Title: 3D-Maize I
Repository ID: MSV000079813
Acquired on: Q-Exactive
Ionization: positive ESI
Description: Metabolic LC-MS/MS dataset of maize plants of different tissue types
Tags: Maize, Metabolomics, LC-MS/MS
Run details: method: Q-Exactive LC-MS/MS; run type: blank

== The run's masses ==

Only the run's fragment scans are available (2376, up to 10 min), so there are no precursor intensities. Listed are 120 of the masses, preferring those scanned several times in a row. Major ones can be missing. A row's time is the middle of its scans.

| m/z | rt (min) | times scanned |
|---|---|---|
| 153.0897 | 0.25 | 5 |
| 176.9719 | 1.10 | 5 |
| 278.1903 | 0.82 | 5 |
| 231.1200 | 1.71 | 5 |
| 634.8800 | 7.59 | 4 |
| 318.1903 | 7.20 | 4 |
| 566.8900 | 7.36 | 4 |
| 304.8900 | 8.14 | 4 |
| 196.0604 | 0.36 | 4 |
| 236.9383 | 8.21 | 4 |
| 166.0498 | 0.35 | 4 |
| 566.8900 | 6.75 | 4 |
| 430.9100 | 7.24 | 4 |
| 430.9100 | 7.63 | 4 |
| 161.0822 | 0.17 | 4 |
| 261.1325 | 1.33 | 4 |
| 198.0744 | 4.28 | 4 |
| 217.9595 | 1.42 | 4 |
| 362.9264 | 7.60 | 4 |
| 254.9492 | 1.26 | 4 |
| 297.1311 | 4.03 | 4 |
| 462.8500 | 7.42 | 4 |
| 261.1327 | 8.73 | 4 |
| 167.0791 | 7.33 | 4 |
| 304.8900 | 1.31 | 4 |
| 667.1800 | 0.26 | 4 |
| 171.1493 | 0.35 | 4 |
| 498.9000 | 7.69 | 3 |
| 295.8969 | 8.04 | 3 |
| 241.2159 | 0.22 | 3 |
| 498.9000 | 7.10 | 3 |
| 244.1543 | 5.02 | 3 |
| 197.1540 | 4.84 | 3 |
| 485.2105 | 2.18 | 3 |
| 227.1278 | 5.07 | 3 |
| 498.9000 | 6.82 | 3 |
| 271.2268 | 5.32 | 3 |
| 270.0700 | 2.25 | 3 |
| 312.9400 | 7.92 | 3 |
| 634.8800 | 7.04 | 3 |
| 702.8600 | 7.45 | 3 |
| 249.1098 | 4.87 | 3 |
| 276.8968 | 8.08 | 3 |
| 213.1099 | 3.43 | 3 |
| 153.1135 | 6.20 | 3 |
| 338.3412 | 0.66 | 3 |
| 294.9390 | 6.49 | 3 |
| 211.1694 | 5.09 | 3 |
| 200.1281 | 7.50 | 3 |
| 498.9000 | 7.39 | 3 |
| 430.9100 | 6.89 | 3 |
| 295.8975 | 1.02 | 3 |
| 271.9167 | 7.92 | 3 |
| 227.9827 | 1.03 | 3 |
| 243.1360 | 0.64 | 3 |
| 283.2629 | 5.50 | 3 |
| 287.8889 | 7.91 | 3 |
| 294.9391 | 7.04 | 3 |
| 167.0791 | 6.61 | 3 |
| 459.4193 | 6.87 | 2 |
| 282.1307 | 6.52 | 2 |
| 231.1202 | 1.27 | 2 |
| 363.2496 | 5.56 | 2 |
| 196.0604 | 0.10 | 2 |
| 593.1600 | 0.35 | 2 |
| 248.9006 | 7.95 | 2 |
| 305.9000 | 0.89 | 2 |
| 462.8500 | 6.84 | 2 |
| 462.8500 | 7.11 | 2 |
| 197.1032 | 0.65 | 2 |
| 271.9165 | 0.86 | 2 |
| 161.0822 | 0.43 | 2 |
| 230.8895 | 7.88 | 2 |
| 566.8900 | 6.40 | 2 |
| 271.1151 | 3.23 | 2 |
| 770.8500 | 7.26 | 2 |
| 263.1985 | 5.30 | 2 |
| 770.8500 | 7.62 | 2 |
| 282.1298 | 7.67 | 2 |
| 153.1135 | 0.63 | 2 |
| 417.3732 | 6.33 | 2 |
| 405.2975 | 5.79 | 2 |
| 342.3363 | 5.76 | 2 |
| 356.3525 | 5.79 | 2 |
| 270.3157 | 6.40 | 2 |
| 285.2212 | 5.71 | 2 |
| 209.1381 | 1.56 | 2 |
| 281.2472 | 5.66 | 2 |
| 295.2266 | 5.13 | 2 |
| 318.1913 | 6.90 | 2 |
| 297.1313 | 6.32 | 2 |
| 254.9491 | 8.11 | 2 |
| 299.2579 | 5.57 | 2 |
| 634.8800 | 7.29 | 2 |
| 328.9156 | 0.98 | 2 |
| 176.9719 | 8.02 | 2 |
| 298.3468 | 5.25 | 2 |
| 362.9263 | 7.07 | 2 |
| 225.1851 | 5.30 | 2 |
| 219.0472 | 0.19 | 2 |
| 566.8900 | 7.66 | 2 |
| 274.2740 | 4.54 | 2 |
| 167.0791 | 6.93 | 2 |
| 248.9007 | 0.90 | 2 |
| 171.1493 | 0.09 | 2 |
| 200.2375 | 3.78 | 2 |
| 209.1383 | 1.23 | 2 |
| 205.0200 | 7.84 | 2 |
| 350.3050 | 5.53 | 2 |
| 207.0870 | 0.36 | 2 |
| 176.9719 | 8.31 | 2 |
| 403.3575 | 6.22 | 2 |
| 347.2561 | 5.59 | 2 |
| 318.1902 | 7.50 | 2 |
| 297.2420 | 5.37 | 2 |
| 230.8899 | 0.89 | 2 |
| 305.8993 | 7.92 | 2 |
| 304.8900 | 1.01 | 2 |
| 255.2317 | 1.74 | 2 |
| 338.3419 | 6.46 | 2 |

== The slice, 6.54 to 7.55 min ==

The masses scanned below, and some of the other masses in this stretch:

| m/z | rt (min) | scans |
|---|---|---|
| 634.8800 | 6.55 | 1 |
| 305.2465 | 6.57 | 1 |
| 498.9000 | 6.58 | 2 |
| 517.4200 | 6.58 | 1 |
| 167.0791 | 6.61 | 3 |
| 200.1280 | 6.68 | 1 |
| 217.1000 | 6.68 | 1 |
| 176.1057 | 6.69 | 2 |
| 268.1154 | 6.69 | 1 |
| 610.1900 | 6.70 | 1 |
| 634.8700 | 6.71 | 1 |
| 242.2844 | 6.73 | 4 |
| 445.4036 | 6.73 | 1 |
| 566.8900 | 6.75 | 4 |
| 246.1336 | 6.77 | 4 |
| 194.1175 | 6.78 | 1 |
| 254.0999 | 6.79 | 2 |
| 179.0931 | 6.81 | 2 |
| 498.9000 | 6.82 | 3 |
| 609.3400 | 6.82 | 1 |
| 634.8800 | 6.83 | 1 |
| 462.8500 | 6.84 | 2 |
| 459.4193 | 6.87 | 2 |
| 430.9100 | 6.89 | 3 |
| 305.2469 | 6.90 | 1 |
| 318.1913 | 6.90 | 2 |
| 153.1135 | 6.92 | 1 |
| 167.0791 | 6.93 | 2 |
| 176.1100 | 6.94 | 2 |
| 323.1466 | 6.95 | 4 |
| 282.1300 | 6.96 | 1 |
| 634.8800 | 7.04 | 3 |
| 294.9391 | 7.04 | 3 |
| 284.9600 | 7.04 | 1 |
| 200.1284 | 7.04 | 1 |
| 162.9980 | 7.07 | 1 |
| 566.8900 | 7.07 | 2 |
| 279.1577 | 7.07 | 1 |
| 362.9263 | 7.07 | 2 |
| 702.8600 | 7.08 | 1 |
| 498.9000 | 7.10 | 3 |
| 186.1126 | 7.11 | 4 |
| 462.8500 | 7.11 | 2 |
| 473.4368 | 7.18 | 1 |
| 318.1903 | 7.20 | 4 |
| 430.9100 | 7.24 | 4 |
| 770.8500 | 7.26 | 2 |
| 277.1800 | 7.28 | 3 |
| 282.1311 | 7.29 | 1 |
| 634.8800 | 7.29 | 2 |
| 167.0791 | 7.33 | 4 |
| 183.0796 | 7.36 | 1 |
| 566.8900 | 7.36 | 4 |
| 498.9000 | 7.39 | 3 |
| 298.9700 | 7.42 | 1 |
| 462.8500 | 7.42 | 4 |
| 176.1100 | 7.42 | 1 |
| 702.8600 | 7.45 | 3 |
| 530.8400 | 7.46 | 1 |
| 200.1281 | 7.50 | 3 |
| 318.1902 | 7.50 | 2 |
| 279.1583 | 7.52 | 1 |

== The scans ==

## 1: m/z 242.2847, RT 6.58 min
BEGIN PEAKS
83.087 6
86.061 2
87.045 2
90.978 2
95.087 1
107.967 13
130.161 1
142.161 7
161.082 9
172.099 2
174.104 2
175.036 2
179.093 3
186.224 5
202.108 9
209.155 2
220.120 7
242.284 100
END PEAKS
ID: Tentative composition C16H36N+.

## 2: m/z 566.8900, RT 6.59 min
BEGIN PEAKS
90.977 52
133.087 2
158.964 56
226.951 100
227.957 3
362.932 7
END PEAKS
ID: Reads as salt cluster ion.

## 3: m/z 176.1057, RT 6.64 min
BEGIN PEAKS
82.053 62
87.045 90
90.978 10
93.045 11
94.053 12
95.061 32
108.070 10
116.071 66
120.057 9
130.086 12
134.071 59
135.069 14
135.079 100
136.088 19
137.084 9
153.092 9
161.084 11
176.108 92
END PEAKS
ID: Small ions: 134.071 C7H8N3+.

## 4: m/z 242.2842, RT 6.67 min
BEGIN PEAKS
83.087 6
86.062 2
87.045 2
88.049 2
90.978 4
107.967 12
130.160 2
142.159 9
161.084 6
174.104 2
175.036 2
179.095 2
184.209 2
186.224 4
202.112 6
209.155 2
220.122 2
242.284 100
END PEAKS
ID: Tentative composition C16H36N+.

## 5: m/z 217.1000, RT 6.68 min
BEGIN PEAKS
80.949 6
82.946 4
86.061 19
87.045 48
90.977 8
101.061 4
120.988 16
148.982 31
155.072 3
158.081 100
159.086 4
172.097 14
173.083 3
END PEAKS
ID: Small ions: 87.045 C4H7O2+, 86.061 C4H8NO+.

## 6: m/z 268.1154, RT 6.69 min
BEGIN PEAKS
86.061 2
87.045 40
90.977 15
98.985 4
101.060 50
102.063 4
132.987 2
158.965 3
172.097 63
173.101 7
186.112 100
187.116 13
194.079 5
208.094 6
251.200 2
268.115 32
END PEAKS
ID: Ion C11H19NNaO5+, likely [M+Na]+ of C11H19NO5; structure open. Class: Carboxylic acids and derivatives. This ion alone may not settle the call.
Peaks: 268.115 = precursor; 208.094 = C9H15NNaO3+ (C2H4O2 lost); 194.079 = C8H13NNaO3+ (C3H6O2 lost); 186.112 = C9H16NO3+ (C2H3NaO2 lost); 172.097 = C8H14NO3+ (C3H5NaO2 lost); 101.060 = C5H9O2+; 87.045 = C4H7O2+

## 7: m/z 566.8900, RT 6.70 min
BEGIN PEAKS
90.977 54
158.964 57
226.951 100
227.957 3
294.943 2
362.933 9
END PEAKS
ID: Reads as salt cluster ion.

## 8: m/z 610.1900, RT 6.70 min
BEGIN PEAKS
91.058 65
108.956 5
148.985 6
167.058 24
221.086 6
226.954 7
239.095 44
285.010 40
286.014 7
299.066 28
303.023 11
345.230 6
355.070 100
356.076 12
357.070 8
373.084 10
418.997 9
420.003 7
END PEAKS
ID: Reads as siloxane background ion.

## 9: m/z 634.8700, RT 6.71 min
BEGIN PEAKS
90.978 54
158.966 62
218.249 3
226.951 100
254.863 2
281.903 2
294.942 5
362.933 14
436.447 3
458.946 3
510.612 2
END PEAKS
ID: Reads as inorganic or metal-containing ion.

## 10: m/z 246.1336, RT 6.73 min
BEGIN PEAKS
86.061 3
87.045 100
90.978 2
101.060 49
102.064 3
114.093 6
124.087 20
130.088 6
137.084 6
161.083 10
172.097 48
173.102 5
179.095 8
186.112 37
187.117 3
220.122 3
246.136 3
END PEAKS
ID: Losses from the precursor: C2H4O2 to 186.112. Small ions: 124.087 C6H10N3+, 114.093 C6H12NO+, 101.060 C5H9O2+, 87.045 C4H7O2+.

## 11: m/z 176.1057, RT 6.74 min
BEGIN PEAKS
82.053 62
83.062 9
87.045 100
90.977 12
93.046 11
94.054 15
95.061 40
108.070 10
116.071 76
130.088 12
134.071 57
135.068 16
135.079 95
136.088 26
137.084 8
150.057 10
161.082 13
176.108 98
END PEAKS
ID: Tentative composition C11H14NO+.

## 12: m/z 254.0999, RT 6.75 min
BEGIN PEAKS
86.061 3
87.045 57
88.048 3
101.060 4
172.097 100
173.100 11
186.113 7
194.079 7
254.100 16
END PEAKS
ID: Tentatively 2-[acetyl(2-acetyloxyethyl)amino]ethyl acetate, CC(=O)OCCN(CCOC(C)=O)C(C)=O (C10H17NO5, [M+Na]+). Class: Carboxylic acids and derivatives.
Ranked candidates for C10H17NO5 [M+Na]+: 2-[acetyl(2-acetyloxyethyl)amino]ethyl acetate, CC(=O)OCCN(CCOC(C)=O)C(C)=O 65%; not listed 35%
Peaks: 254.100 = precursor; 194.079 = C8H13NNaO3+ (C2H4O2 lost); 186.113 = C9H16NO3+ (CHNaO2 lost); 172.097 = C8H14NO3+ (C2H3NaO2 lost); 101.060 = C5H9O2+; 87.045 = C4H7O2+

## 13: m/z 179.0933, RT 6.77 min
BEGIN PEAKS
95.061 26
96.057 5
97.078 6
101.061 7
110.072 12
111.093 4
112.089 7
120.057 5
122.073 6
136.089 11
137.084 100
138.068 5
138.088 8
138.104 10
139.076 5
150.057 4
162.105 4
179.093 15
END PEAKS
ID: Tentative composition C8H11N4O+. This spectrum alone may not be enough to confirm it.

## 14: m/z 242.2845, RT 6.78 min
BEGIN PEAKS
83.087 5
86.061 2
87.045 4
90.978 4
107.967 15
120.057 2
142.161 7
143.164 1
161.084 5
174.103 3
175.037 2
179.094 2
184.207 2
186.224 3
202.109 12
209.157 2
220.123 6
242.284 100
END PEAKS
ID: Tentative composition C16H36N+.

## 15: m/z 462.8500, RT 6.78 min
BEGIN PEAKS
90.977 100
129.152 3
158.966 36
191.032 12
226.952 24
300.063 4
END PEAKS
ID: Reads as salt cluster ion (C4H8O10Cl2Na6K+).

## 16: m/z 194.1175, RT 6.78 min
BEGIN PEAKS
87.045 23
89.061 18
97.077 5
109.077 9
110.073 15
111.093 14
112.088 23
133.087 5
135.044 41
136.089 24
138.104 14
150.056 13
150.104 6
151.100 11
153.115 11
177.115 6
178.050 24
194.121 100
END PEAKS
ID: Losses from the precursor: C3H9N to 135.044. Small ions: 133.087 C6H13O3+, 87.045 C4H7O2+.

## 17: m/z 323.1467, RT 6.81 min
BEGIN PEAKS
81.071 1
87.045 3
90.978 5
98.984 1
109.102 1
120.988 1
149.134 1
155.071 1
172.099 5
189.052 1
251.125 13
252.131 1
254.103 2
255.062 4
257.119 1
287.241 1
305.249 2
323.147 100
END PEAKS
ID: Tentative composition C15H24NaO6+. A better scan would help confirm this.

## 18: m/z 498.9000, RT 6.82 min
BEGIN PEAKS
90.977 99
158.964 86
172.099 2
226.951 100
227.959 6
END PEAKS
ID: Reads as salt cluster ion.

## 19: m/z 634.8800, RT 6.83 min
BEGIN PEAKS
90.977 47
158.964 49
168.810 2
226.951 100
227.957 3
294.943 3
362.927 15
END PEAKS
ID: Reads as salt cluster ion.

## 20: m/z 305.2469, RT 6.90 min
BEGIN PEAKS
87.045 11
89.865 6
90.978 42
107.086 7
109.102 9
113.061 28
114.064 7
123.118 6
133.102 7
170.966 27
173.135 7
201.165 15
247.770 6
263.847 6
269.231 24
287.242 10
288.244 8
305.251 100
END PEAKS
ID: Tentative composition C20H33O2+.

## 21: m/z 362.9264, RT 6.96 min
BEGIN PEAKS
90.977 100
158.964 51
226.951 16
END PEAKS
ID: Reads as salt cluster ion.

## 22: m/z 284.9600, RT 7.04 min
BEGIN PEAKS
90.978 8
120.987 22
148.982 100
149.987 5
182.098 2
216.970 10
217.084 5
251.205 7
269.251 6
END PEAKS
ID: Reads as inorganic or metal-containing ion.

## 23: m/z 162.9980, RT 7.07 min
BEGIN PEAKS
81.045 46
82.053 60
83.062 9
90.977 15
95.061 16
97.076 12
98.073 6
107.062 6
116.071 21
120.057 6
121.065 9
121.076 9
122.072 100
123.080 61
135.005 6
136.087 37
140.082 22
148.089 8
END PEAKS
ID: No annotation.

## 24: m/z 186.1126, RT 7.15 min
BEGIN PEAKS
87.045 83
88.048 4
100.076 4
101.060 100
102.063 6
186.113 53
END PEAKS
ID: The ion is C9H16NO3+.
Peaks: 186.113 = precursor; 101.060 = C5H9O2+ (C4H7NO lost); 100.076 = C5H10NO+ (C4H6O2 lost); 87.045 = C4H7O2+ (C5H9NO lost)

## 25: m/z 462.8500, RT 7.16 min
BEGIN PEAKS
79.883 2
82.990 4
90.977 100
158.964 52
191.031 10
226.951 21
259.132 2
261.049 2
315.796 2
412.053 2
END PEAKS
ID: Reads as salt cluster ion (C4H8O10Cl2Na6K+).

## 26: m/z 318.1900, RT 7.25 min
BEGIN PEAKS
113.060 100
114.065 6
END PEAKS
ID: Ion C15H28NO6+, likely [M+NH4]+ of C15H24O6; structure open.
Ranked candidates for C15H24O6 [M+NH4]+: 2-[2-(2-prop-2-enoyloxypropoxy)propoxy]propyl prop-2-enoate, C=CC(=O)OCC(C)OCC(C)OCC(C)OC(=O)C=C 15%; C=C(C)C(=O)OCCOCCCOCCOC(=O)C(=C)C 11%; 3-[3-(3-prop-2-enoyloxypropoxy)propoxy]propyl prop-2-enoate, C=CC(=O)OCCCOCCCOCCCOC(=O)C=C 5%; C=CC(=O)OC(C)COCC(C)OCC(C)OC(=O)C=C 4%; not listed 65%
Peaks: 113.060 = C6H9O2+

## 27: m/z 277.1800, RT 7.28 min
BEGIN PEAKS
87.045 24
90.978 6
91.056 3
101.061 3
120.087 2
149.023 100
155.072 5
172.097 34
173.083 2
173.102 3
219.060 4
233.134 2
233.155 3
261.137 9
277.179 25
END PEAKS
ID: The ion is C17H25O3+.
Ranked candidates for C17H24O3 [M+H]+: cyclandelate, CC1CC(OC(=O)C(O)c2ccccc2)CC(C)(C)C1 38%; not listed 62%
Peaks: 277.179 = precursor; 155.072 = C8H11O3+; 149.023 = C8H5O3+; 87.045 = C4H7O2+

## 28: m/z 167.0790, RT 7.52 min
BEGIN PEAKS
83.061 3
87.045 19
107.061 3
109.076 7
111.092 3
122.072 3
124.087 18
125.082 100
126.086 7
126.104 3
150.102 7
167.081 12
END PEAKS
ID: Small ions: 125.082 C5H9N4+, 87.045 C4H7O2+.

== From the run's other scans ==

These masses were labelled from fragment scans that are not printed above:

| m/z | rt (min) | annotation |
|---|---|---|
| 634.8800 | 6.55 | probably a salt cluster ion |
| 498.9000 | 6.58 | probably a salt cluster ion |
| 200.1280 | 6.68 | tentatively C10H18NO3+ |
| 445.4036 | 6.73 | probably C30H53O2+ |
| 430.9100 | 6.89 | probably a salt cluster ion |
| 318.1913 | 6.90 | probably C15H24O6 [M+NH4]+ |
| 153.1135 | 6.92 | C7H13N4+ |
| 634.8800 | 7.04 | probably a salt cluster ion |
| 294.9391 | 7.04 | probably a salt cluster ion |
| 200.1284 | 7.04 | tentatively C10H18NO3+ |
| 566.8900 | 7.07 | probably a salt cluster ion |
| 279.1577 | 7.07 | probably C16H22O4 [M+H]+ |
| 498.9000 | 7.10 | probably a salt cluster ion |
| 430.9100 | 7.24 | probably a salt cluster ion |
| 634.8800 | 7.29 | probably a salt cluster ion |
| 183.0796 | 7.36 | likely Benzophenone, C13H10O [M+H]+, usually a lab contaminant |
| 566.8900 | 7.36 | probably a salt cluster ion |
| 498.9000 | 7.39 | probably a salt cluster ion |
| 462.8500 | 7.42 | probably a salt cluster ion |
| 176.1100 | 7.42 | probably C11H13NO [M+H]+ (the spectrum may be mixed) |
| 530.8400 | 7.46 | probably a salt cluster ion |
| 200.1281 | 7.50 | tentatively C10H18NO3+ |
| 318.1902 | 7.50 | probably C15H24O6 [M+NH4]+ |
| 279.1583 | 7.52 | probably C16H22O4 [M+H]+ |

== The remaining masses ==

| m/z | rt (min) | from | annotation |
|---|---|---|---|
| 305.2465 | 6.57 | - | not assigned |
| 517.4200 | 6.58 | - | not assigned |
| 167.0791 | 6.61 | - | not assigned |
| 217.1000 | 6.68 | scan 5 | not assigned |
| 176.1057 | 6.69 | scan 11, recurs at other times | tentatively C11H14NO+ (perhaps background, or a peak's tail) |
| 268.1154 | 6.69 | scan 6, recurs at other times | probably C11H19NO5 [M+Na]+ (perhaps background, or a peak's tail) |
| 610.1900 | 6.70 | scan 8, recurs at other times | probably a siloxane background ion (perhaps background, or a peak's tail) |
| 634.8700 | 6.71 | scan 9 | probably an inorganic or metal-containing ion |
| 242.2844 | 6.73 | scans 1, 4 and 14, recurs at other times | tentatively C16H36N+ (perhaps background, or a peak's tail) |
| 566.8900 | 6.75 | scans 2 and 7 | probably a salt cluster ion |
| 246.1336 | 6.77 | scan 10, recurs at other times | not assigned (perhaps background, or a peak's tail) |
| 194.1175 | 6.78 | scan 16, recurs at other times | not assigned (perhaps background, or a peak's tail) |
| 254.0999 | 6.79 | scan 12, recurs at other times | tentatively 2-[acetyl(2-acetyloxyethyl)amino]ethyl acetate, C10H17NO5 [M+Na]+, usually a lab contaminant (perhaps background, or a peak's tail) |
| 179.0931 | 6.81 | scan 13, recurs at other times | tentatively C8H11N4O+ (perhaps background, or a peak's tail) |
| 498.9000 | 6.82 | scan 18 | probably a salt cluster ion |
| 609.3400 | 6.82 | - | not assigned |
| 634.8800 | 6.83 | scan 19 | probably a salt cluster ion |
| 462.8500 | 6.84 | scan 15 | probably a salt cluster ion |
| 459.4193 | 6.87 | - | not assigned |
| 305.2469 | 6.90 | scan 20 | tentatively C20H33O2+ |
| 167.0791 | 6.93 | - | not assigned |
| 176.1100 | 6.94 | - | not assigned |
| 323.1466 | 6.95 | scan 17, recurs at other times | tentatively C15H24NaO6+ (perhaps background, or a peak's tail) |
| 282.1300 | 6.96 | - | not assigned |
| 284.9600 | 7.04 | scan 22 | probably an inorganic or metal-containing ion |
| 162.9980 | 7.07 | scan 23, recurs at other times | not assigned (perhaps background, or a peak's tail) |
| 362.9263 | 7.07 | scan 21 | probably a salt cluster ion |
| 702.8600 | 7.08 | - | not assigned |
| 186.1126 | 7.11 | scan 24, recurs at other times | C9H16NO3+ (perhaps background, or a peak's tail) |
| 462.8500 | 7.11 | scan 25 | probably a salt cluster ion |
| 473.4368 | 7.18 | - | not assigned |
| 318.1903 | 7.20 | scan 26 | probably C15H24O6 [M+NH4]+ |
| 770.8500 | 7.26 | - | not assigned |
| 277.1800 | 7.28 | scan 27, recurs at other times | C17H25O3+ (perhaps background, or a peak's tail) |
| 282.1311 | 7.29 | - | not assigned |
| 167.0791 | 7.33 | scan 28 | not assigned |
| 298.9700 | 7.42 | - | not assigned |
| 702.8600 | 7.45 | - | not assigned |